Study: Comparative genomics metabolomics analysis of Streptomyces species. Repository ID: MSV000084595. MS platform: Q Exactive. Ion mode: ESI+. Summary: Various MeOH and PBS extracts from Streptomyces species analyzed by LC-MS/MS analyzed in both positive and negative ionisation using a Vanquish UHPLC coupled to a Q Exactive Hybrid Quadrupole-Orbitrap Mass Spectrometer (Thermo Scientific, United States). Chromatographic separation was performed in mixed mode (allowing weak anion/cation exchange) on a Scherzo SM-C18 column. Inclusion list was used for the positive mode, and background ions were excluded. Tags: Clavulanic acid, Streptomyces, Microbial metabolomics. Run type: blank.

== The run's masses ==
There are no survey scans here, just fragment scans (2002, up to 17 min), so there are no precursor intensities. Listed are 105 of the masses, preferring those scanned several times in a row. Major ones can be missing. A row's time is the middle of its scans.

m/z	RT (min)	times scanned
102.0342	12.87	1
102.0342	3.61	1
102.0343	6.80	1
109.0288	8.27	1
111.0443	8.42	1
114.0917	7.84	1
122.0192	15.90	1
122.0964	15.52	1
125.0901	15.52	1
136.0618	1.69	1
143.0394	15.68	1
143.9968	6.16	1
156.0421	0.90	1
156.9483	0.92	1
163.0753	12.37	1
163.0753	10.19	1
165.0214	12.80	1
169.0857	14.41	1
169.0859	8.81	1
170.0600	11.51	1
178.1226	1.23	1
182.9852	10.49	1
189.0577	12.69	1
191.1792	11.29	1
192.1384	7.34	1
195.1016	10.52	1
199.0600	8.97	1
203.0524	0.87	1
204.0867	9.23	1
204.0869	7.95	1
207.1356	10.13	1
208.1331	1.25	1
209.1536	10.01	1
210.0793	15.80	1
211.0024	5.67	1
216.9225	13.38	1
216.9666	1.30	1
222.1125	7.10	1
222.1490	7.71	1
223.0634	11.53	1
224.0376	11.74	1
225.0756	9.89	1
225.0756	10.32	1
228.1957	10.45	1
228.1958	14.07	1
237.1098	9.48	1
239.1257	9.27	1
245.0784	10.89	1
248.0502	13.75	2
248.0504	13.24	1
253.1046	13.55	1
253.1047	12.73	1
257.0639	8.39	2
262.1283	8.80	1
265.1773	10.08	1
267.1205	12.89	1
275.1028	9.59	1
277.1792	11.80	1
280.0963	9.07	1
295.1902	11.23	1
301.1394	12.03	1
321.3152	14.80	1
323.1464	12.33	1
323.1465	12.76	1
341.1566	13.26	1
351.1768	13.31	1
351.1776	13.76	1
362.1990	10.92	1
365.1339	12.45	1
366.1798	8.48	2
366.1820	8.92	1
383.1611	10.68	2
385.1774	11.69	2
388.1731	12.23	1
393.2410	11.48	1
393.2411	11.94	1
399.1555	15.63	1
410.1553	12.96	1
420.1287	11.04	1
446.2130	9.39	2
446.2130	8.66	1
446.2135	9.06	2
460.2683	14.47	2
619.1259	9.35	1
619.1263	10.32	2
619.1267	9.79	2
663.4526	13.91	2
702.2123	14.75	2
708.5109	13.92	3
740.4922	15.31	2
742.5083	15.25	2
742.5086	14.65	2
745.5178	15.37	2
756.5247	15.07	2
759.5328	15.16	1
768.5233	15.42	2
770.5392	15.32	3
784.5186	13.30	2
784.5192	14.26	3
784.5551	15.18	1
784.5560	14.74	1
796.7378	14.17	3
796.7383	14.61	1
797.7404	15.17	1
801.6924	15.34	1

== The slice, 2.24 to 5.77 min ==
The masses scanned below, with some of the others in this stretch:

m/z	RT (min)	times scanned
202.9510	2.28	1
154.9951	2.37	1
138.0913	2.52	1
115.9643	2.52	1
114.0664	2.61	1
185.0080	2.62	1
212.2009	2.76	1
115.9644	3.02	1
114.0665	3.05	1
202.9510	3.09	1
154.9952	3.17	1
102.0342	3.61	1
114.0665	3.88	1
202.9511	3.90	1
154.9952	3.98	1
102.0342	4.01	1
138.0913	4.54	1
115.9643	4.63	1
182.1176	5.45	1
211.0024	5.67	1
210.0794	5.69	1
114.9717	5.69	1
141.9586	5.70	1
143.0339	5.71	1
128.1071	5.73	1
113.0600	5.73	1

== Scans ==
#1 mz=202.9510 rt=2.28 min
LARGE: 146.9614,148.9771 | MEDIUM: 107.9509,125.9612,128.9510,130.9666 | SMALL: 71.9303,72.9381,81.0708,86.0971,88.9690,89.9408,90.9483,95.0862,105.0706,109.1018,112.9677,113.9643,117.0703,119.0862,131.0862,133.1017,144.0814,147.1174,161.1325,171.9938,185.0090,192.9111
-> Likely inorganic or metal-containing ion.

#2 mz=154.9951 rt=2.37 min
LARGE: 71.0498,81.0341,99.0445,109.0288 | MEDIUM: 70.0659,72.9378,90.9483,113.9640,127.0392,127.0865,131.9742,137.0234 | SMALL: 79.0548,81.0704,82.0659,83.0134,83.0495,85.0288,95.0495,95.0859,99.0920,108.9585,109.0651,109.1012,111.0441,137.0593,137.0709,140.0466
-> Low-mass fragments fit 83.0134 C4H3O2+.

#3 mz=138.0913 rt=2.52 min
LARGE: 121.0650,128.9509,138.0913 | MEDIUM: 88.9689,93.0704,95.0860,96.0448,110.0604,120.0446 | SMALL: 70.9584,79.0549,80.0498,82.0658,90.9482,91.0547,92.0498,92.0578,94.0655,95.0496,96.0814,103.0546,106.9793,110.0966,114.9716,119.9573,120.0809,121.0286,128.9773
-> The ion is C8H12NO+.
Peak formulas, by exact mass: 138.0913: C8H12NO+ (precursor); 121.0650: C8H9O+ (loss of NH3); 110.0966: C7H12N+ (loss of CO); 110.0604: C6H8NO+ (loss of C2H4); 103.0546: C8H7+ (loss of H2O + NH3); 96.0814: C6H10N+ (loss of C2H2O); 96.0448: C5H6NO+ (loss of C3H6); 95.0860: C7H11+ (loss of HNCO); 95.0496: C6H7O+ (loss of C2H5N); 94.0655: C6H8N+ (loss of C2H4O); 93.0704: C7H9+ (loss of CH3NO); 91.0547: C7H7+ (loss of CH5NO); 82.0658: C5H8N+ (loss of C3H4O); 79.0549: C6H7+ (loss of C2H5NO)

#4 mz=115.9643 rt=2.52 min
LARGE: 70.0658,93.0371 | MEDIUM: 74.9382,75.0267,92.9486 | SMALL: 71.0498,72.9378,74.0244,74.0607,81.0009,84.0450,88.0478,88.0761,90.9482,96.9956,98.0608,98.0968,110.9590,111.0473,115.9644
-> Likely inorganic or metal-containing ion.

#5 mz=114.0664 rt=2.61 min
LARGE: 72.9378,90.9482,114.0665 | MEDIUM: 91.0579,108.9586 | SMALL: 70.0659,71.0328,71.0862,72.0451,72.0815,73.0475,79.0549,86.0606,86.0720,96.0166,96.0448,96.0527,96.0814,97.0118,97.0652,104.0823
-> Ion formula probably C4H8N3O+. The call may need more than this one scan. Much of the strong signal is not assigned to this ion.

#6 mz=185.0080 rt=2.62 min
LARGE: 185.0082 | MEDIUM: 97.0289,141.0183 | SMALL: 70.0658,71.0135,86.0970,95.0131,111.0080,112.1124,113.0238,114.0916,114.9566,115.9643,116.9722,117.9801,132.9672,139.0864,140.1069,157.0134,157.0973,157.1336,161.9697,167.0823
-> Neutral losses: CO2 to 141.0183. Low-mass fragments fit 157.0134 C6H5O5+, 97.0289 C5H5O2+, 95.0131 C5H3O2+, 71.0135 C3H3O2+.

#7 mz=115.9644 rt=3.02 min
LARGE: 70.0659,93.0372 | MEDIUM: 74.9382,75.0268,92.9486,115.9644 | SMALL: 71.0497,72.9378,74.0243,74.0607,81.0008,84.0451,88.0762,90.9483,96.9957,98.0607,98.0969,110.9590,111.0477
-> Likely inorganic or metal-containing ion.

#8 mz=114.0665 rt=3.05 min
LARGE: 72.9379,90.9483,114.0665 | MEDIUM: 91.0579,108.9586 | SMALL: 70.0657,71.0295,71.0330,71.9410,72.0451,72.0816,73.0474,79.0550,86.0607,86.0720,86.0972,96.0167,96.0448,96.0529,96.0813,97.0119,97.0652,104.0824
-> Ion formula probably C4H8N3O+. The call may need more than this one scan. Much of the strong signal is not assigned to this ion.

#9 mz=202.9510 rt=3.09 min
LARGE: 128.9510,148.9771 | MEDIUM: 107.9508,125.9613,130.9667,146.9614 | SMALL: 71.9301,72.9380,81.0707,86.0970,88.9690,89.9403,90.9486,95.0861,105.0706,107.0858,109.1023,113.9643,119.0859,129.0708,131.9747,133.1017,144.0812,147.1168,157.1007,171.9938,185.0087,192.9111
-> Probably not a sample metabolite as such: iron adduct ion, FeC4H5NO5+.

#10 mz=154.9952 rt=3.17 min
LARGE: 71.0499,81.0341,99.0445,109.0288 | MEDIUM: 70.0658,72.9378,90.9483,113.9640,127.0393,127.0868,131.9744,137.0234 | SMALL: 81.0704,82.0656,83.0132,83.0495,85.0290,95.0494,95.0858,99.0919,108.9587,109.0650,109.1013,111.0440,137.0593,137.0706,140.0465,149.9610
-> Low-mass fragments fit 83.0132 C4H3O2+.

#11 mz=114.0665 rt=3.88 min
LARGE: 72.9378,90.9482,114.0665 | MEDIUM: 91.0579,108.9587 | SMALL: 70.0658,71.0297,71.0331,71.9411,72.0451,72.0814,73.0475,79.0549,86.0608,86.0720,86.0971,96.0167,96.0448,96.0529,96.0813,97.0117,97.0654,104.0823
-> Ion formula probably C4H8N3O+. The call may need more than this one scan. Much of the strong signal is not assigned to this ion.

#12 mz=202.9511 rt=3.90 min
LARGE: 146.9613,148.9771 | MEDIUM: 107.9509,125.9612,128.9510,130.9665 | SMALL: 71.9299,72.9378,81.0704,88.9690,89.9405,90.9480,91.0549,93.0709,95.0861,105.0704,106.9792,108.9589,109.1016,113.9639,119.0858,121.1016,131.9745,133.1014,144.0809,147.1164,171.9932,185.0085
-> Likely inorganic or metal-containing ion.

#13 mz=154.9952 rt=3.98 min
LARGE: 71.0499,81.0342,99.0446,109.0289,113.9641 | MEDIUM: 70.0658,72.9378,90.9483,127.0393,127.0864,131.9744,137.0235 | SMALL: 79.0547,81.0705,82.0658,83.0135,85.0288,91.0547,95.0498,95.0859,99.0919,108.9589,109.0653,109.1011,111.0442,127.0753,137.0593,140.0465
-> No confident match or formula.

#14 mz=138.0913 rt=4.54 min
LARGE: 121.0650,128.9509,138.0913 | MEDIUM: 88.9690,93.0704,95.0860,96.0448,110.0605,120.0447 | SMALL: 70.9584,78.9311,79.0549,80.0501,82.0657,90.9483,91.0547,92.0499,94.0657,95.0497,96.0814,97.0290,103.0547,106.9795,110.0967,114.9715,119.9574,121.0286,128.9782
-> The ion is C8H12NO+.

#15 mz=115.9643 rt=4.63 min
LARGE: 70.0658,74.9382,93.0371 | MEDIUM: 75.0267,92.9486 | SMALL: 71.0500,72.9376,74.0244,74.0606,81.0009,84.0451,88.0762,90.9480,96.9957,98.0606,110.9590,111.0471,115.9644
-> Unassigned.

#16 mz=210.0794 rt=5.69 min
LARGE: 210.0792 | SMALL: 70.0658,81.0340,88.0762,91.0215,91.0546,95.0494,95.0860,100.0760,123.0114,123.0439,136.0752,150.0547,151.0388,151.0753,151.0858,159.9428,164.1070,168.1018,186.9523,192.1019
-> Likely 3[N-Morpholino]propane sulfonic acid, O=S(=O)(O)CCCN1CCOCC1 or a close isomer (C7H15NO4S, [M+H]+).
Peak formulas, by exact mass: 210.0792: C7H16NO4S+ (precursor); 123.0439: C7H7O2+; 123.0114: C3H7O3S+ (loss of C4H9NO); 100.0760: C5H10NO+; 95.0860: C7H11+; 95.0494: C6H7O+; 91.0546: C7H7+; 91.0215: C3H7OS+; 88.0762: C4H10NO+; 81.0340: C5H5O+; 70.0658: C4H8N+
Candidates, with the chance of each: 3[N-Morpholino]propane sulfonic acid, O=S(=O)(O)CCCN1CCOCC1 as [M+H]+ 0.17; 3-[bis(2-hydroxyethyl)amino]propane-1-sulfonic acid, O=S(=O)(O)CCCN(CCO)CCO as [M+H-H2O]+ 0.06; other 0.77

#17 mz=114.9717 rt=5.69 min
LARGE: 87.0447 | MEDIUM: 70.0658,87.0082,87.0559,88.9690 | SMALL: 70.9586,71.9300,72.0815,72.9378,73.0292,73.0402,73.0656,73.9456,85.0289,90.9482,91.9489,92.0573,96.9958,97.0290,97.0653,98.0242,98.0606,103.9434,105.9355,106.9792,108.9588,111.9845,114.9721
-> Likely inorganic or metal-containing ion. This scan alone may not settle the call.

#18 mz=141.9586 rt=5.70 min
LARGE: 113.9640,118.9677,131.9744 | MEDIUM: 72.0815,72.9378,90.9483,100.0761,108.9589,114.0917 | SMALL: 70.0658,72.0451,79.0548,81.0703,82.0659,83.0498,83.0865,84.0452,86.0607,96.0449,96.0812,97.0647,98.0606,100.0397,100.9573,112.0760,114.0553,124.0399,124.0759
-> Probably not a sample metabolite as such: chromium adduct ion, CrC2H4NO3+.

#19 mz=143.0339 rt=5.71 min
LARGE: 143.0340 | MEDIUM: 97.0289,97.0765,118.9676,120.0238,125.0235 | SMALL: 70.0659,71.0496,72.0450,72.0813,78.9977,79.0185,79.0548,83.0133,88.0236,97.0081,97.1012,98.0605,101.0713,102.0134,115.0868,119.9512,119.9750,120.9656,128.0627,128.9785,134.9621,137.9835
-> Neutral losses: H2O to 125.0235, CH2O2 to 97.0289, CH2O2 + H2O to 79.0185. Low-mass fragments fit 125.0235 C6H5O3+, 97.0289 C5H5O2+, 83.0133 C4H3O2+, 79.0185 C5H3O+.

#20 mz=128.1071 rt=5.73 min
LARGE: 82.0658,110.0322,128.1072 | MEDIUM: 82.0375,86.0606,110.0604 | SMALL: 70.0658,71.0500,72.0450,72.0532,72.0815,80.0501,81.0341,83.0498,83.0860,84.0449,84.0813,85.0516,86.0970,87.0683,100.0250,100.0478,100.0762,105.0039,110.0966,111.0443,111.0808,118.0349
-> Ion formula probably C7H14NO+.

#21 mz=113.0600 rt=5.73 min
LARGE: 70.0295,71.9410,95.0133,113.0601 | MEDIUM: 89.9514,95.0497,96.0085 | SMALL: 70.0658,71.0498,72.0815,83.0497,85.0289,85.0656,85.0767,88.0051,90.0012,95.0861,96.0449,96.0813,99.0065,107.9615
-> The ion is C6H9O2+. This scan alone may not settle the call.

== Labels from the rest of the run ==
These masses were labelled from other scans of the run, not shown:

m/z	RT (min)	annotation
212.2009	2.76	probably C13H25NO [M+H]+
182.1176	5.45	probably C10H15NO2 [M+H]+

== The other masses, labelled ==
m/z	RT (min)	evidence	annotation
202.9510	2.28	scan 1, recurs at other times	probably an inorganic or metal-containing ion (perhaps background, or a peak's tail)
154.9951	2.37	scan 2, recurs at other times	unlabelled (perhaps background, or a peak's tail)
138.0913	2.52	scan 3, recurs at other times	C8H12NO+ (perhaps background, or a peak's tail)
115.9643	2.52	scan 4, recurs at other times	probably an inorganic or metal-containing ion (perhaps background, or a peak's tail)
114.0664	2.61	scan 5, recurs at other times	tentatively C4H8N3O+ (the spectrum may be mixed) (perhaps background, or a peak's tail)
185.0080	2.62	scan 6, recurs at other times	unlabelled (perhaps background, or a peak's tail)
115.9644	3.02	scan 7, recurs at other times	probably an inorganic or metal-containing ion (perhaps background, or a peak's tail)
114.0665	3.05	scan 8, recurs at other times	tentatively C4H8N3O+ (the spectrum may be mixed) (perhaps background, or a peak's tail)
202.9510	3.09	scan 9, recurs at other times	probably an iron adduct ion (perhaps background, or a peak's tail)
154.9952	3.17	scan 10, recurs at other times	unlabelled (perhaps background, or a peak's tail)
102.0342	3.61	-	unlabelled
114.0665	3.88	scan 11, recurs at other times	tentatively C4H8N3O+ (the spectrum may be mixed) (perhaps background, or a peak's tail)
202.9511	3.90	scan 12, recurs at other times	probably an inorganic or metal-containing ion (perhaps background, or a peak's tail)
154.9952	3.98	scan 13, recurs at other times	unlabelled (perhaps background, or a peak's tail)
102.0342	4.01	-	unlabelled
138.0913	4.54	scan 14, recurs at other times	probably C8H12NO+ (perhaps background, or a peak's tail)
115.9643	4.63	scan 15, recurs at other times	unlabelled (perhaps background, or a peak's tail)
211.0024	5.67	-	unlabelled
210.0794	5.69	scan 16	likely 3[N-Morpholino]propane sulfonic acid or an isomer, C7H15NO4S [M+H]+, usually a lab contaminant
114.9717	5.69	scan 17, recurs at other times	probably an inorganic or metal-containing ion (perhaps background, or a peak's tail)
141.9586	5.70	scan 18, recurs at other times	probably a chromium adduct ion (perhaps background, or a peak's tail)
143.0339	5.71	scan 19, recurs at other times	unlabelled (perhaps background, or a peak's tail)
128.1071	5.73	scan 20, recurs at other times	tentatively C7H14NO+ (perhaps background, or a peak's tail)
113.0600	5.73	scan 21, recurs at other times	probably C6H9O2+ (perhaps background, or a peak's tail)